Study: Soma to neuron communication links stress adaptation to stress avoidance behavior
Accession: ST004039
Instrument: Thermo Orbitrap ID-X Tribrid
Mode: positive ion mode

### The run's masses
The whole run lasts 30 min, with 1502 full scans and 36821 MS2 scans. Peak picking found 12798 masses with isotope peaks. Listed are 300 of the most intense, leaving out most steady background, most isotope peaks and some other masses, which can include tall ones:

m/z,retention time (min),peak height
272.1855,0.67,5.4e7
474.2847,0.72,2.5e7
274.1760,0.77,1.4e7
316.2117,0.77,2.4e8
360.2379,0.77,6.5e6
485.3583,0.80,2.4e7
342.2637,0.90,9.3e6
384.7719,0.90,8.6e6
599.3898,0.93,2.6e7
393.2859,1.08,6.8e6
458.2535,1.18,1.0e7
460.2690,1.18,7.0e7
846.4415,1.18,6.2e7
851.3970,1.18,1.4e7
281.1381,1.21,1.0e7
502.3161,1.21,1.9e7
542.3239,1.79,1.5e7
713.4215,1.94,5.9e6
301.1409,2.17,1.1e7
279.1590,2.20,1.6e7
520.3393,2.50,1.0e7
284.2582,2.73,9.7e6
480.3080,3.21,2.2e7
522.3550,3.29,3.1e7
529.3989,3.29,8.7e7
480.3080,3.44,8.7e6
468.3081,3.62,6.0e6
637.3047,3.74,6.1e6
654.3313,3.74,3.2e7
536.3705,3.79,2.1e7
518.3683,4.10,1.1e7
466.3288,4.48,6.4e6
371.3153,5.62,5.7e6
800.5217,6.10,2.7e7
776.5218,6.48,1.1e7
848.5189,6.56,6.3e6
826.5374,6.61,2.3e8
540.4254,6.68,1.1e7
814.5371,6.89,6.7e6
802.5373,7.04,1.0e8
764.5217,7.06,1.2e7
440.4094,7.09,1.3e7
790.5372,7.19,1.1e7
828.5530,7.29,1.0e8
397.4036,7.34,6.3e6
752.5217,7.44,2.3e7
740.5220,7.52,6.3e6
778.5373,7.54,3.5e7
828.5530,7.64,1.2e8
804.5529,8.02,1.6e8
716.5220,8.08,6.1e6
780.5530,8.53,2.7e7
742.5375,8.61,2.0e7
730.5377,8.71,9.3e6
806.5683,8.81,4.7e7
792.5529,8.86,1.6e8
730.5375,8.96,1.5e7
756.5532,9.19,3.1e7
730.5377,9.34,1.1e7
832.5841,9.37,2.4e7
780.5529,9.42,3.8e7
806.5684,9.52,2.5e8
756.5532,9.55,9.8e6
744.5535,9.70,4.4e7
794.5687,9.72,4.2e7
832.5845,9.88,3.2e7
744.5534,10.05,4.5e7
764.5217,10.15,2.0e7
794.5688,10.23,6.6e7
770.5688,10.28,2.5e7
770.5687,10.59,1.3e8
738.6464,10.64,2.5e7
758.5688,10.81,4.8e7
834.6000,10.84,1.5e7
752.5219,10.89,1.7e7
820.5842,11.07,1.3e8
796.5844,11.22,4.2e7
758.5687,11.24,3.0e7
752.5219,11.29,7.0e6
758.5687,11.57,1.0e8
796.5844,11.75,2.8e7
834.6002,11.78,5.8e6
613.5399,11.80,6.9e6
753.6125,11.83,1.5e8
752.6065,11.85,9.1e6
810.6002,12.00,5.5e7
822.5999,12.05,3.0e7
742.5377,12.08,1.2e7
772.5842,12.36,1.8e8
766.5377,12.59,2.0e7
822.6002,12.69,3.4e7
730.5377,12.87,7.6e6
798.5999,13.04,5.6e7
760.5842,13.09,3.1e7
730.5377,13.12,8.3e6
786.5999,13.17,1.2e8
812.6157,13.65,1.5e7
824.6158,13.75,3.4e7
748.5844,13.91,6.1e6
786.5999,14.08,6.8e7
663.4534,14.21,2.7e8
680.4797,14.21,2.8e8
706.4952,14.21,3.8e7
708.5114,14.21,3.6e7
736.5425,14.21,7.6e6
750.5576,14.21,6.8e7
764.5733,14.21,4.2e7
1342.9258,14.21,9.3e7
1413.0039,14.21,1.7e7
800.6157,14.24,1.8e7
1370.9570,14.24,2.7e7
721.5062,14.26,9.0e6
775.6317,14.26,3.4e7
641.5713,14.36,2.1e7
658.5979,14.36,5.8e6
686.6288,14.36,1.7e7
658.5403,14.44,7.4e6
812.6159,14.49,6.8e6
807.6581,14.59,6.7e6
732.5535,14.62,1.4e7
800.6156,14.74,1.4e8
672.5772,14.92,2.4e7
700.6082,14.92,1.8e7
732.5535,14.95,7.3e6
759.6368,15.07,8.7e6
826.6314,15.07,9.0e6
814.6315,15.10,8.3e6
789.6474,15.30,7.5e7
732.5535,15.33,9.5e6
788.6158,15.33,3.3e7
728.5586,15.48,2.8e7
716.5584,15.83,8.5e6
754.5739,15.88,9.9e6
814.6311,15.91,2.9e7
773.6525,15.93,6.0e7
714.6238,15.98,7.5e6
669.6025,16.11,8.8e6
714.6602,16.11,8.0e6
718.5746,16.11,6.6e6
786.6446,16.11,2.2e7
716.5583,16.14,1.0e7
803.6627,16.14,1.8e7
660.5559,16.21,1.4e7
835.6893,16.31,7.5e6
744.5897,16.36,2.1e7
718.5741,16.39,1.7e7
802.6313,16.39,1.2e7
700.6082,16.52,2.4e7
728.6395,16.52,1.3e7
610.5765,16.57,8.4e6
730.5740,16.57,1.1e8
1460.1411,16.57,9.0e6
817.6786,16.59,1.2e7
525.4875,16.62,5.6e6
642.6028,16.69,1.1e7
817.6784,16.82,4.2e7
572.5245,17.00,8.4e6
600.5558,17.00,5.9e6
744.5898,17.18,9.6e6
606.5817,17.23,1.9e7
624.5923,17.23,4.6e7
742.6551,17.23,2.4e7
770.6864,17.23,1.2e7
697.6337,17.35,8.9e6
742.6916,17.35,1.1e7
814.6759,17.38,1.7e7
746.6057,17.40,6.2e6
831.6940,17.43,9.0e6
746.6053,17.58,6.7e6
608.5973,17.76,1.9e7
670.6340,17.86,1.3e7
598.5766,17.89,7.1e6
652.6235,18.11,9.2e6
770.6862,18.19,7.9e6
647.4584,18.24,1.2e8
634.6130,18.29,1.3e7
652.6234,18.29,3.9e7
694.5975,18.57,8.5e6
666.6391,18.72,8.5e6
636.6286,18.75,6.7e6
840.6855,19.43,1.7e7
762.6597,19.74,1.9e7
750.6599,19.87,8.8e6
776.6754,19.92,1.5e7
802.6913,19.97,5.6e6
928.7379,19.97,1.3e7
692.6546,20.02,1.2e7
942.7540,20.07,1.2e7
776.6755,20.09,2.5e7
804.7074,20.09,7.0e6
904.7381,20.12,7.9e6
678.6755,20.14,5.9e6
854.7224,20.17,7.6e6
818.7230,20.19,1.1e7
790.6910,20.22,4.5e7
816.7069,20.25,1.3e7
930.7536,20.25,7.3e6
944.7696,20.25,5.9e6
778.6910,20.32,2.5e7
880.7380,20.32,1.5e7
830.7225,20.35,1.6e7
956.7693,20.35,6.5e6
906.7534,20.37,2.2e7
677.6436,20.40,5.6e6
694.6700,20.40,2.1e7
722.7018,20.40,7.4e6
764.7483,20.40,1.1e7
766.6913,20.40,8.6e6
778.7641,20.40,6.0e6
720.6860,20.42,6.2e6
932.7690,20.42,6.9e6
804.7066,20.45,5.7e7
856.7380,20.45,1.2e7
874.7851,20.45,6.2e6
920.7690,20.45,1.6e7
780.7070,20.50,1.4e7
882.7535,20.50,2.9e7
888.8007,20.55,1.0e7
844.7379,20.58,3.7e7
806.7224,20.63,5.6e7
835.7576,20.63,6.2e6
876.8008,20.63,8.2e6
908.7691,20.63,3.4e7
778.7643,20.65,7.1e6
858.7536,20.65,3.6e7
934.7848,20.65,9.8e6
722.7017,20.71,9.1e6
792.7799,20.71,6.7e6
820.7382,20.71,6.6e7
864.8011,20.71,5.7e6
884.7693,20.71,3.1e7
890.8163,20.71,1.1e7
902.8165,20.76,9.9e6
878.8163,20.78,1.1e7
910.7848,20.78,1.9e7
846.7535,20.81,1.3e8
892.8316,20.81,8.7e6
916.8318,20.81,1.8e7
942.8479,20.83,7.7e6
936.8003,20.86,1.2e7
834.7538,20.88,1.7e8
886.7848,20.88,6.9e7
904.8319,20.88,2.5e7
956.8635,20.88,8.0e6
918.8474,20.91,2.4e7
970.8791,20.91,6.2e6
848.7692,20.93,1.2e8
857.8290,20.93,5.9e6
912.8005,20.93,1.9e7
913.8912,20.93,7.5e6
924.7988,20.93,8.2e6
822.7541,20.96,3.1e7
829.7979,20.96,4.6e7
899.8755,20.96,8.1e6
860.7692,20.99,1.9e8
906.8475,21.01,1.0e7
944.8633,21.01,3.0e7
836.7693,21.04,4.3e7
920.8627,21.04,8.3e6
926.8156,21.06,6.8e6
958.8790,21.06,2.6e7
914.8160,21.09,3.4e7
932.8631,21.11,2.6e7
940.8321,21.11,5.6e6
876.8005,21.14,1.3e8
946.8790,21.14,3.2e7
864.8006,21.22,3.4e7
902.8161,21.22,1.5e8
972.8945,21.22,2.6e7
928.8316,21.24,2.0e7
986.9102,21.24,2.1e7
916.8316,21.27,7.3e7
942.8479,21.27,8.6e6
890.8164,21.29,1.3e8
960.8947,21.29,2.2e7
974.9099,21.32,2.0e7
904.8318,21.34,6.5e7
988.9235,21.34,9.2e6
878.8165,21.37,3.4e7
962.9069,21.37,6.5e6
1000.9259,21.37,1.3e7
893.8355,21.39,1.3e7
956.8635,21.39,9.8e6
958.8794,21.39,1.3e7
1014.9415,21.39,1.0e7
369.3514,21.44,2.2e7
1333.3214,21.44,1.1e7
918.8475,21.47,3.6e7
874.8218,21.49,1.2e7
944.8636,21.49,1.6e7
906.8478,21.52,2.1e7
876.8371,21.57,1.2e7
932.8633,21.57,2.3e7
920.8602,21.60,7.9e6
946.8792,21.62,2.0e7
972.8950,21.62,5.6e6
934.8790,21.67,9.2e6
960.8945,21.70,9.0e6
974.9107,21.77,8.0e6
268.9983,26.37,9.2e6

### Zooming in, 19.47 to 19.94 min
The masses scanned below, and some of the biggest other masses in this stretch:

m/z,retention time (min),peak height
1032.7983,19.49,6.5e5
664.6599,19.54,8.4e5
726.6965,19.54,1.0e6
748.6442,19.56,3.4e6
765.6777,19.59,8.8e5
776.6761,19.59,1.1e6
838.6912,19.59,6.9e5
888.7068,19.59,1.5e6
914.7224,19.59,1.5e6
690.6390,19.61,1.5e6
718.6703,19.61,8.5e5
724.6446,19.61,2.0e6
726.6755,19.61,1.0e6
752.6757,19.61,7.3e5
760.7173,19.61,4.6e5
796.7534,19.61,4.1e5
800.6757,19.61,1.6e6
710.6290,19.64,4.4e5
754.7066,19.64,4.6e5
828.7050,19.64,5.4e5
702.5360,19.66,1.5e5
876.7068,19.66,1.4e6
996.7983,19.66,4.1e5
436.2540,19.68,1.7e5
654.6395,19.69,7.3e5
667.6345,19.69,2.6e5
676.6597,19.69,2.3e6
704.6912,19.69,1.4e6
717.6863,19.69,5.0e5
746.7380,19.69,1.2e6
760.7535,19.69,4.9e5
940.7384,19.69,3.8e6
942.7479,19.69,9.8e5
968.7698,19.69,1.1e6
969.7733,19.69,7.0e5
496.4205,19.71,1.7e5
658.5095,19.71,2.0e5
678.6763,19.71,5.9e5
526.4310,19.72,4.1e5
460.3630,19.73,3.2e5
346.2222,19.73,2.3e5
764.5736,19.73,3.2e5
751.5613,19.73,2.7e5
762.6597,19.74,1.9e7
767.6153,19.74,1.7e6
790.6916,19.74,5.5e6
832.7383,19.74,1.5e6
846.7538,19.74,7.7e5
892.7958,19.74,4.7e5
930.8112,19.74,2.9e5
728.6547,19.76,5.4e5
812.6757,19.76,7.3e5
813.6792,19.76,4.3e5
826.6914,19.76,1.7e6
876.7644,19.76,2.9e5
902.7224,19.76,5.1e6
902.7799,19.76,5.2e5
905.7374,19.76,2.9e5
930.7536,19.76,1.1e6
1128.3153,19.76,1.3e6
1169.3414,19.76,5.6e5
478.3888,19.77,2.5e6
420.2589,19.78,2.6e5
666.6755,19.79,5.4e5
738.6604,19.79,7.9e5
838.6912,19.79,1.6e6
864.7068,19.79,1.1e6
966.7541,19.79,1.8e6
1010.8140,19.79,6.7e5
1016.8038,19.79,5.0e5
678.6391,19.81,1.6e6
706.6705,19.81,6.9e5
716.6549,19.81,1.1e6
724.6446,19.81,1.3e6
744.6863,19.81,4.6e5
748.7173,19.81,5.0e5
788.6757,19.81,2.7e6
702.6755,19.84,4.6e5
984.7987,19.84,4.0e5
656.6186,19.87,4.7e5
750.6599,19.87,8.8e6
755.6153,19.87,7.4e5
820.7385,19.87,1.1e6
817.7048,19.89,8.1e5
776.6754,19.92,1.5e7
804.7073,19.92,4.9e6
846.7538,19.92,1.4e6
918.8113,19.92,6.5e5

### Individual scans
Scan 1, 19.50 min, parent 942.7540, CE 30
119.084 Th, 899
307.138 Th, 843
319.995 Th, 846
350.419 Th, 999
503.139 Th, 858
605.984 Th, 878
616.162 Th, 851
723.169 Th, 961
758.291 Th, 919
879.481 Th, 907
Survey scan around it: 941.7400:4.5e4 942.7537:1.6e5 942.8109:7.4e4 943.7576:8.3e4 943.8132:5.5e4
Ion formula probably C61H100NO6+. Some main peaks are unassigned, so the spectrum may be mixed.

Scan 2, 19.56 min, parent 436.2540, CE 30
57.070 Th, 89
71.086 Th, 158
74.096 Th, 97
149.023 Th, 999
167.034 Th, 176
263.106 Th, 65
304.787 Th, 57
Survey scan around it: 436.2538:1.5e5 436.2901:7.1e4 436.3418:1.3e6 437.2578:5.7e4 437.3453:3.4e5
Low-mass fragments fit 74.096 C4H12N+, 71.086 C5H11+, 57.070 C4H9+. The spectrum may be mixed.

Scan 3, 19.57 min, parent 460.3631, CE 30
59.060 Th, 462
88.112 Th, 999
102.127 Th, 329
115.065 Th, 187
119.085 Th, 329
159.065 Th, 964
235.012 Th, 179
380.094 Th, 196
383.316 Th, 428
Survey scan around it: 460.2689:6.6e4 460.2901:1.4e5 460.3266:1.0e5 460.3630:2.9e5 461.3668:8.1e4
Ion formula probably C25H50NO6+. The spectrum may be mixed.
Peak assignments: 119.085 C9H11+ | 159.065 C7H11O4+

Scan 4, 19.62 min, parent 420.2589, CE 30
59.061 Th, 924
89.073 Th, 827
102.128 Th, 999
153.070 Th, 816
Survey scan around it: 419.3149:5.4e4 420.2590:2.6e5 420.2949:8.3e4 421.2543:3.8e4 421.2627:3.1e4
Ion formula probably C20H38NO8+. A better scan would help confirm this.
Peak assignments: 102.128 C6H16N+ | 153.070 C12H9+

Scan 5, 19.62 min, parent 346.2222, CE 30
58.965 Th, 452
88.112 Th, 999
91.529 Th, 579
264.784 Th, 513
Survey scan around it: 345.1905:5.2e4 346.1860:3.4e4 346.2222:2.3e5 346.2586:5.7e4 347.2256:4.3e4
Ion formula probably C17H32NO6+. A better scan would help confirm this. Some main peaks are unassigned, so the spectrum may be mixed.

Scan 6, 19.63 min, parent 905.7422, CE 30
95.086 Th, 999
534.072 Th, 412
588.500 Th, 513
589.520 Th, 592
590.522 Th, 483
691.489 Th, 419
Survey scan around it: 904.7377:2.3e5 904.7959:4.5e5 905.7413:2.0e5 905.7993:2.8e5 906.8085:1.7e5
Ion formula probably C58H98NO6+. What was isolated is the M+1 isotope of that ion. The spectrum may be mixed.

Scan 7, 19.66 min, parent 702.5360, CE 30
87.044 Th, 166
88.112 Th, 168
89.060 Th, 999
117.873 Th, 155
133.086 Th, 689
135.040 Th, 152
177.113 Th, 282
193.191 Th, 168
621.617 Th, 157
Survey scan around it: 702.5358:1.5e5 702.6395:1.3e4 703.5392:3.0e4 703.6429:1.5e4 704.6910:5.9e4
C35H76NO12+; most likely C35H72O12 as [M+NH4]+. No structure assigned. Likely class: Organooxygen compounds.
Peak assignments: 87.044 C4H7O2+ | 89.060 C4H9O2+ | 133.086 C6H13O3+ | 177.113 C8H17O4+
Possible structures for C35H72O12 [M+NH4]+ (probability): CCCCCCCCCCCCCOCCOCCOCCOCCOCCOCCOCCOCCOCCOCCOCCO, p=0.49 | CC(C)CCCCCCCCCCOCCOCCOCCOCCOCCOCCOCCOCCOCCOCCOCCO, p=0.03 | other, p=0.48

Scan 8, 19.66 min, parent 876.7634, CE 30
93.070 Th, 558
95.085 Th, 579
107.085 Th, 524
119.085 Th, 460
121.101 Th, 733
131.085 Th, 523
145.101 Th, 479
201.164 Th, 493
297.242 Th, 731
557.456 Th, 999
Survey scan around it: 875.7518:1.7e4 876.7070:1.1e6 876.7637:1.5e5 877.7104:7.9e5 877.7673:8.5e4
Ion formula probably C54H102NO7+. A better scan would help confirm this. The spectrum may be mixed.
Peak assignments: 93.070 C7H9+ | 95.085 C7H11+ | 107.085 C8H11+ | 119.085 C9H11+ | 121.101 C9H13+ | 131.085 C10H11+ | 145.101 C11H13+ | 201.164 C15H21+ | 297.242 C18H33O3+

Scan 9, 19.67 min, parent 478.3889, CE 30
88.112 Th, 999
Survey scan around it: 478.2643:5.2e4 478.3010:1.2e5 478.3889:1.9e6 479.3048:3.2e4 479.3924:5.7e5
Ion formula C29H52NO4+; adduct and structure open.
Peak assignments: 88.112 C5H14N+

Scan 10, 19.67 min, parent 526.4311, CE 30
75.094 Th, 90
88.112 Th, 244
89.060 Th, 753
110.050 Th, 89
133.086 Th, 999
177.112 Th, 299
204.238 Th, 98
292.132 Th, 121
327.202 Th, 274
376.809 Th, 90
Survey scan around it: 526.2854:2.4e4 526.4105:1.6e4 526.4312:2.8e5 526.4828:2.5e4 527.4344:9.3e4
Ion formula C27H60NO8+; adduct and structure open. Likely class: Organooxygen compounds.

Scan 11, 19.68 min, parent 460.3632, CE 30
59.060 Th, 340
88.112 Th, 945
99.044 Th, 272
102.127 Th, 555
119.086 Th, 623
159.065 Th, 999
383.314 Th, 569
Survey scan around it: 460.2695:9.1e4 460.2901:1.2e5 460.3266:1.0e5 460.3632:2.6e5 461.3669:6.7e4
Ion formula C25H50NO6+; adduct and structure open.
Peak assignments: 99.044 C5H7O2+ | 119.086 C9H11+ | 159.065 C7H11O4+ | 383.314 C23H43O4+ (C2H7NO2 lost)

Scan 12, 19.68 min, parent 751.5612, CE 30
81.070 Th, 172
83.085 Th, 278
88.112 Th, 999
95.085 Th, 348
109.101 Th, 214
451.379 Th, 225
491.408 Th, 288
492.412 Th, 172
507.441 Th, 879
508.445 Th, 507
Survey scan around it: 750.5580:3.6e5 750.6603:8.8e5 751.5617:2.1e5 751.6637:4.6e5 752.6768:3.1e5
Low-mass fragments fit 109.101 C8H13+, 95.085 C7H11+, 88.112 C5H14N+, 83.085 C6H11+, 81.070 C6H9+. The spectrum may be mixed.

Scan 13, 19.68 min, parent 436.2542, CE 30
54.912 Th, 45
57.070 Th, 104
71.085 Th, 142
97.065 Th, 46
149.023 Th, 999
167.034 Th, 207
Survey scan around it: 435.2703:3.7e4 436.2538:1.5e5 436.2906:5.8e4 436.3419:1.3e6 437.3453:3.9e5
Low-mass fragments fit 71.085 C5H11+, 57.070 C4H9+. The spectrum may be mixed.

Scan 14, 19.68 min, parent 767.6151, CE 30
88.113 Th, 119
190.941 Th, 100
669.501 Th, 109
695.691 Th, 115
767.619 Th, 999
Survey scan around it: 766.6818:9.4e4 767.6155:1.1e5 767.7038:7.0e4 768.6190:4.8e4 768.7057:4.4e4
Ion formula C47H84NaO6+; adduct and structure open. A better scan would help confirm this.

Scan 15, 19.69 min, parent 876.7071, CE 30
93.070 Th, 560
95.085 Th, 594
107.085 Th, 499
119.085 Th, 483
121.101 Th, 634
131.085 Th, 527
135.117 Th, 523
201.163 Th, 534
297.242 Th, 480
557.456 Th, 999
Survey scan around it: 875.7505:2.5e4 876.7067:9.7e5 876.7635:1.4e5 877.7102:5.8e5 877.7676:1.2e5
Level 3: TG 53:9 | C56H90O6 | [M+NH4]+.
Peak assignments: 93.070 C7H9+ | 95.085 C7H11+ | 107.085 C8H11+ | 119.085 C9H11+ | 121.101 C9H13+ | 131.085 C10H11+ | 135.117 C10H15+ | 201.163 C15H21+ | 297.242 C18H33O3+ | 557.456 C36H61O4+

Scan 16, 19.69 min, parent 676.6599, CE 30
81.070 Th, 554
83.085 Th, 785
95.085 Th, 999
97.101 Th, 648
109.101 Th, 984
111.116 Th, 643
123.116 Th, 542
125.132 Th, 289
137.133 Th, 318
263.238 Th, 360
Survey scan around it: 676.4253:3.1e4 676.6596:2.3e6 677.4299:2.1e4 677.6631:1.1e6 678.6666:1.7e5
Ion formula C44H86NO3+; adduct and structure open.
Peak assignments: 81.070 C6H9+ | 83.085 C6H11+ | 95.085 C7H11+ | 97.101 C7H13+ | 109.101 C8H13+ | 111.116 C8H15+ | 123.116 C9H15+ | 125.132 C9H17+ | 137.133 C10H17+

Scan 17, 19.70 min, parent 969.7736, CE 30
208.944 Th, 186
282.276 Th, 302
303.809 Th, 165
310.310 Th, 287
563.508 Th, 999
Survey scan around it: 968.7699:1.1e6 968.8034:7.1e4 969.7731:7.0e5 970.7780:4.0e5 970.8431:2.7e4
Ion formula probably C63H102NO6+. What was isolated is the M+1 isotope of that ion.

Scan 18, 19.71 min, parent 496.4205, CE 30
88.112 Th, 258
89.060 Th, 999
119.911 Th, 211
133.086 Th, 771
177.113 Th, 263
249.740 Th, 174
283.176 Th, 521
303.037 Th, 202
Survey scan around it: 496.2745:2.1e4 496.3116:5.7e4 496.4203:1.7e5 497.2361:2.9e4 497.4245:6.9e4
Ion formula C26H58NO7+; adduct and structure open. A better scan would help confirm this.

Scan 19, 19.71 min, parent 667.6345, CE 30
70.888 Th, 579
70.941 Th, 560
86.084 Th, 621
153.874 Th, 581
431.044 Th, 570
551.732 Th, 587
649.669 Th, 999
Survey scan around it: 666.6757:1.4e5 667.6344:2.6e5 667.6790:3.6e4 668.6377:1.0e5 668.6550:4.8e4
Likely inorganic or metal-containing ion.

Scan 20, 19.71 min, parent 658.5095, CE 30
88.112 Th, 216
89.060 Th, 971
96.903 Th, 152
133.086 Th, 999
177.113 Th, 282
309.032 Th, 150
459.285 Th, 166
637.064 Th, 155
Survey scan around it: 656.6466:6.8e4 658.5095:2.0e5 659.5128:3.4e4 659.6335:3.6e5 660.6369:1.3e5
Ion formula C33H72NO11+; adduct and structure open. Likely class: Organooxygen compounds.
Peak assignments: 89.060 C4H9O2+ | 133.086 C6H13O3+ | 177.113 C8H17O4+

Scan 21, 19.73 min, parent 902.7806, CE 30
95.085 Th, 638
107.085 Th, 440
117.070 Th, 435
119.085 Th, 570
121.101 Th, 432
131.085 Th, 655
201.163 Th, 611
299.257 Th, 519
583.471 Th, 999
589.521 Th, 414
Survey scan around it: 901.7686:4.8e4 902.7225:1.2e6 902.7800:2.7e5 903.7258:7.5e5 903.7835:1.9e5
Low-mass fragments fit 131.085 C10H11+, 121.101 C9H13+, 119.085 C9H11+, 117.070 C9H9+, 107.085 C8H11+, 95.085 C7H11+. The spectrum may be mixed.

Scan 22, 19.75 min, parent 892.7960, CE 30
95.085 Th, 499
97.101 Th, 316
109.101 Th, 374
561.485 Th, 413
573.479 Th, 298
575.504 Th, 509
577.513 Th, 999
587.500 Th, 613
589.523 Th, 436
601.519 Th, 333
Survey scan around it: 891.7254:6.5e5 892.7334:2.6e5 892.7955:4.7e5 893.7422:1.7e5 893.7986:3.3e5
Ion formula probably C55H106NO7+. A better scan would help confirm this. Some main peaks are unassigned, so the spectrum may be mixed.

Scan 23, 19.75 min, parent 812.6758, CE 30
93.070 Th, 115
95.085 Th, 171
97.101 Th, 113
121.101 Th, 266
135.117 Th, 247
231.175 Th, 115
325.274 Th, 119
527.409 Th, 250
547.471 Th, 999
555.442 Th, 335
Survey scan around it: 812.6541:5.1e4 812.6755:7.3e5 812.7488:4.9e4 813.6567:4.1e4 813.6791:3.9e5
Ion formula probably C51H90NO6+.
Peak assignments: 93.070 C7H9+ | 95.085 C7H11+ | 97.101 C7H13+ | 121.101 C9H13+ | 135.117 C10H15+ | 325.274 C20H37O3+ | 527.409 C34H55O4+ | 547.471 C35H63O4+

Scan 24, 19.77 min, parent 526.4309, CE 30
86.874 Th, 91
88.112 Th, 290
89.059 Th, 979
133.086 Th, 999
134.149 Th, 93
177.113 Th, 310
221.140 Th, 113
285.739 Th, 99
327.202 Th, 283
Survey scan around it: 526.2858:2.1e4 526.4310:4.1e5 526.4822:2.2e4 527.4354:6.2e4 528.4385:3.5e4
Ion formula C27H60NO8+; adduct and structure open.
Peak assignments: 327.202 C14H31O8+ (C13H29N lost)

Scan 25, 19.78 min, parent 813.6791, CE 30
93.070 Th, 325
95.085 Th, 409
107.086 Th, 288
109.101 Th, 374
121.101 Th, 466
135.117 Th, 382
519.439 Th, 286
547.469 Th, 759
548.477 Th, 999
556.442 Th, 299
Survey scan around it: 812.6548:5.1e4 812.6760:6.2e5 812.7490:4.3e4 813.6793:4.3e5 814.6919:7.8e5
Ion formula probably C51H90NO6+. What was isolated is the M+1 isotope of that ion.

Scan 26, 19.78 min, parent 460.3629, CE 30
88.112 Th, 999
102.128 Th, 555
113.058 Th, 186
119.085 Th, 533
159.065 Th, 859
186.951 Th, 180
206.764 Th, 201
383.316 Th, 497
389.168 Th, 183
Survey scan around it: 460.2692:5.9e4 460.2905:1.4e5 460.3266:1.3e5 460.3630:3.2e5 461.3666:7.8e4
Ion formula C25H50NO6+; adduct and structure open.
Peak assignments: 119.085 C9H11+ | 159.065 C7H11O4+ | 383.316 C23H43O4+ (C2H7NO2 lost)

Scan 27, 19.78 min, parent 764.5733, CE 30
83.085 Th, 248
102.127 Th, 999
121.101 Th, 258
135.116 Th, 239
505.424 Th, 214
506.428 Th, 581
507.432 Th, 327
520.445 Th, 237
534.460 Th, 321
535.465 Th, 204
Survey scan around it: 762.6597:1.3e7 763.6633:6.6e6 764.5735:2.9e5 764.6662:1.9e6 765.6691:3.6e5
Low-mass fragments fit 135.116 C10H15+, 121.101 C9H13+, 102.127 C6H16N+, 83.085 C6H11+. The spectrum may be mixed.

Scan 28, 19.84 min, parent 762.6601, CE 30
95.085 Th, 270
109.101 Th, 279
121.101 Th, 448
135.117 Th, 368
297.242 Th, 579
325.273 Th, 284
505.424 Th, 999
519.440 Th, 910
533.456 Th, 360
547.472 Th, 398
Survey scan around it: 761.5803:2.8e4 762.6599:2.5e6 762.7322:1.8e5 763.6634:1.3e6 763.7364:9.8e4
Ion formula C47H88NO6+; adduct and structure open.
Peak assignments: 95.085 C7H11+ | 109.101 C8H13+ | 121.101 C9H13+ | 135.117 C10H15+ | 297.242 C18H33O3+ | 325.273 C20H37O3+ | 505.424 C32H57O4+ | 519.440 C33H59O4+ | 533.456 C34H61O4+ | 547.472 C35H63O4+

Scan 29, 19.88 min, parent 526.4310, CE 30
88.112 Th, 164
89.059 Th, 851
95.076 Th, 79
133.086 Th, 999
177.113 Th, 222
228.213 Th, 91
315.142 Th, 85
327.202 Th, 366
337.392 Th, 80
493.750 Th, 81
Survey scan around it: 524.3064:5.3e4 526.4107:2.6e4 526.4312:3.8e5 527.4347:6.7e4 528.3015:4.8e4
C27H60NO8+; most likely C27H56O8 as [M+NH4]+. No structure assigned. A better scan would help confirm this.
Possible structures for C27H56O8 [M+NH4]+ (probability): CCCCCCCCCCCCCOCCOCCOCCOCCOCCOCCOCCO, p=0.21 | CCCCCCCCCCCC(C)OCCOCCOCCOCCOCCOCCOCCO (in silico), p=0.05 | other, p=0.74

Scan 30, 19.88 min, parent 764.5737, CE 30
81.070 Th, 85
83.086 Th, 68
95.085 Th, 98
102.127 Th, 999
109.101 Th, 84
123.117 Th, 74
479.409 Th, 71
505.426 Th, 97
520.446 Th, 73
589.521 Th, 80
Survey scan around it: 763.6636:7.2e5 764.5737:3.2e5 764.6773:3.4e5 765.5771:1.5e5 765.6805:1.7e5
Low-mass fragments fit 123.117 C9H15+, 109.101 C8H13+, 102.127 C6H16N+, 95.085 C7H11+, 83.086 C6H11+, 81.070 C6H9+. The spectrum may be mixed.

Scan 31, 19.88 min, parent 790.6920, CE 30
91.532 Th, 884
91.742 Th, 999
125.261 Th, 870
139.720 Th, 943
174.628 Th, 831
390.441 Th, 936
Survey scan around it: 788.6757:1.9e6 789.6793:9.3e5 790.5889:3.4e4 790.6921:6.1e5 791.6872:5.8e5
Ion formula probably C49H92NO6+. A better scan would help confirm this. Some main peaks are unassigned, so the spectrum may be mixed.

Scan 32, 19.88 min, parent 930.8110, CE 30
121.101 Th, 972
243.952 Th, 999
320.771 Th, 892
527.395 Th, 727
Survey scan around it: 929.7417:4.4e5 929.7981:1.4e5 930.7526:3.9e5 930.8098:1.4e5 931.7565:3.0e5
Ion formula C58H108NO7+; adduct and structure open. A better scan would help confirm this. Some main peaks are unassigned, so the spectrum may be mixed. The spectrum may be mixed.

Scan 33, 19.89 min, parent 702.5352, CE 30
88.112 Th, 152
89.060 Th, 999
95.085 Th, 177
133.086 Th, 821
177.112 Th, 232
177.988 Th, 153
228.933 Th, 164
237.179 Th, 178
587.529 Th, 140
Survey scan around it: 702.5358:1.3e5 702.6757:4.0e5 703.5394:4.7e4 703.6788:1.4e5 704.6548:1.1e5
C35H76NO12+; most likely C35H72O12 as [M+NH4]+. No structure assigned. The spectrum may be mixed.
Peak assignments: 89.060 C4H9O2+ | 95.085 C7H11+ | 133.086 C6H13O3+ | 177.112 C8H17O4+
Possible structures for C35H72O12 [M+NH4]+ (probability): CCCCCCCCCCCCCOCCOCCOCCOCCOCCOCCOCCOCCOCCOCCOCCO, p=0.49 | CC(C)CCCCCCCCCCOCCOCCOCCOCCOCCOCCOCCOCCOCCOCCOCCO, p=0.03 | other, p=0.48

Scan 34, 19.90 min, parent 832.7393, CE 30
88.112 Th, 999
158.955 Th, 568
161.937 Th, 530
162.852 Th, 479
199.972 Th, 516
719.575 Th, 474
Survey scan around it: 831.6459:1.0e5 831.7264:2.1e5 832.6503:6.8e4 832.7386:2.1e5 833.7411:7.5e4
Ion formula probably C52H98NO6+.

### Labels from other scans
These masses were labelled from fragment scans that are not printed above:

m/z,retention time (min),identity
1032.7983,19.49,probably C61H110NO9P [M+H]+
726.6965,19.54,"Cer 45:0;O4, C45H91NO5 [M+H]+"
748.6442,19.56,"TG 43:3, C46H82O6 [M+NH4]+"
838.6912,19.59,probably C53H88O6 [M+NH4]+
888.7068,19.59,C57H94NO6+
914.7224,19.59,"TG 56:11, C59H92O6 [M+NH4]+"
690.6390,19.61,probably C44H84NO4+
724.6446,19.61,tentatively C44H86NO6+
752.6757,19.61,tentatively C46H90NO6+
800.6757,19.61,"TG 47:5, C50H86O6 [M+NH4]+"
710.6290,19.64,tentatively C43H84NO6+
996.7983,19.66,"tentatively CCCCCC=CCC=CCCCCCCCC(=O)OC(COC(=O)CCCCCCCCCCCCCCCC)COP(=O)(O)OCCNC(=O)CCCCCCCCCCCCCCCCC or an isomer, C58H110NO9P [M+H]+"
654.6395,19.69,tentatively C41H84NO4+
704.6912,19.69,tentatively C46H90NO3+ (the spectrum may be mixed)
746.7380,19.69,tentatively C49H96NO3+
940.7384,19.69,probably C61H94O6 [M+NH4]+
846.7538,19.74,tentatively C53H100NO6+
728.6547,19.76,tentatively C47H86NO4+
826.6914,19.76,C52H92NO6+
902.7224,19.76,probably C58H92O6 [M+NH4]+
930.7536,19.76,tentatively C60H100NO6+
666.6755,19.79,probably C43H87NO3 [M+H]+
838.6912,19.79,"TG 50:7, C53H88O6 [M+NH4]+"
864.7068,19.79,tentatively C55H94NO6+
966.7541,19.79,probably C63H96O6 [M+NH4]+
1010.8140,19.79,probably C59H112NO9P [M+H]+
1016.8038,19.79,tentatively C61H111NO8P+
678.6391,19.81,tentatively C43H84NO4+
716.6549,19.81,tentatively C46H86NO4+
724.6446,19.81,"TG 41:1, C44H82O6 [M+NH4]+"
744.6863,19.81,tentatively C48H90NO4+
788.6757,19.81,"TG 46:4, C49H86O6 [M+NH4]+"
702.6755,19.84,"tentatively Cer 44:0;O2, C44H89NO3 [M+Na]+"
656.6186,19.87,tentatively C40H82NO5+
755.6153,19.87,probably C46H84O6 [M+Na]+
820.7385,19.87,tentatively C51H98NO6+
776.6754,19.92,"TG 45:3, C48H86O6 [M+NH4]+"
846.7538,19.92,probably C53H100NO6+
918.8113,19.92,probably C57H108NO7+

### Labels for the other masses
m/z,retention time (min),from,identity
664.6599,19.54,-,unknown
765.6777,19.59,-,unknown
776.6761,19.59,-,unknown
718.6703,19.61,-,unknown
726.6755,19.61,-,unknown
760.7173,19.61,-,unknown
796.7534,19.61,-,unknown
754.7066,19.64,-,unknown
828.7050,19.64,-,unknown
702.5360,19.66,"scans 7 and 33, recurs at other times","probably C35H72O12 [M+NH4]+ (perhaps background, or a peak's tail)"
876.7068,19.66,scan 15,"TG 53:9, C56H90O6 [M+NH4]+"
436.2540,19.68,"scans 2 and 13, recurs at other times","unknown (perhaps background, or a peak's tail)"
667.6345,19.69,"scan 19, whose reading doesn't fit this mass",unknown
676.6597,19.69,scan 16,C44H86NO3+
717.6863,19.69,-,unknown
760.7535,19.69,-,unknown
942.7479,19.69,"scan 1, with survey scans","probably an isotope peak of 940.7384, and not the ion that its scan alone suggests"
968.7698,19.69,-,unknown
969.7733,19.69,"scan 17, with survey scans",probably an isotope peak of 968.7698
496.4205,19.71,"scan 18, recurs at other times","probably C26H58NO7+ (perhaps background, or a peak's tail)"
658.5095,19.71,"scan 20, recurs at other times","C33H72NO11+ (perhaps background, or a peak's tail)"
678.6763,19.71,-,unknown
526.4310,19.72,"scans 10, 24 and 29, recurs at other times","probably C27H56O8 [M+NH4]+ (perhaps background, or a peak's tail)"
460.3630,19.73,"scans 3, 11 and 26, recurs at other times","tentatively C25H50NO6+ (the spectrum may be mixed) (perhaps background, or a peak's tail)"
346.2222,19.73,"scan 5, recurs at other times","tentatively C17H32NO6+ (the spectrum may be mixed) (perhaps background, or a peak's tail)"
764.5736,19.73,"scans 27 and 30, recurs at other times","unknown (perhaps background, or a peak's tail)"
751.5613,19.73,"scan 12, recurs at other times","unknown (perhaps background, or a peak's tail)"
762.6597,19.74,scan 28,C47H88NO6+
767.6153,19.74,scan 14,probably C47H84NaO6+
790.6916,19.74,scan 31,tentatively C49H92NO6+ (the spectrum may be mixed)
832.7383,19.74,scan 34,tentatively C52H98NO6+
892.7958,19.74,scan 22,tentatively C55H106NO7+ (the spectrum may be mixed)
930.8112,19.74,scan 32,probably C58H108NO7+ (the spectrum may be mixed)
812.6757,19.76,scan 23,tentatively C51H90NO6+
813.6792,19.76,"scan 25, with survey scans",probably an isotope peak of 812.6757
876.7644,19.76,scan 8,tentatively C54H102NO7+ (the spectrum may be mixed)
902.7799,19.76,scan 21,unknown
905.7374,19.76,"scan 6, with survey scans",probably an isotope peak of 902.7224
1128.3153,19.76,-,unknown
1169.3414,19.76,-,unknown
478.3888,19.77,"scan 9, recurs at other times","C29H52NO4+ (perhaps background, or a peak's tail)"
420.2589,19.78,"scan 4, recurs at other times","tentatively C20H38NO8+ (perhaps background, or a peak's tail)"
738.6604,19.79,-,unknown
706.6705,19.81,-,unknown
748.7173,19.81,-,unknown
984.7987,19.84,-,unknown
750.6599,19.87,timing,probably [M+NH4]+ of the molecule that gives 755.6153 (C46H84O6)
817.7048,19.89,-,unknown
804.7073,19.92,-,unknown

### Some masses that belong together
- At 19.87 min, 2 masses probably come from one molecule, C46H84O6: 755.6153 [M+Na]+ and 750.6599 [M+NH4]+.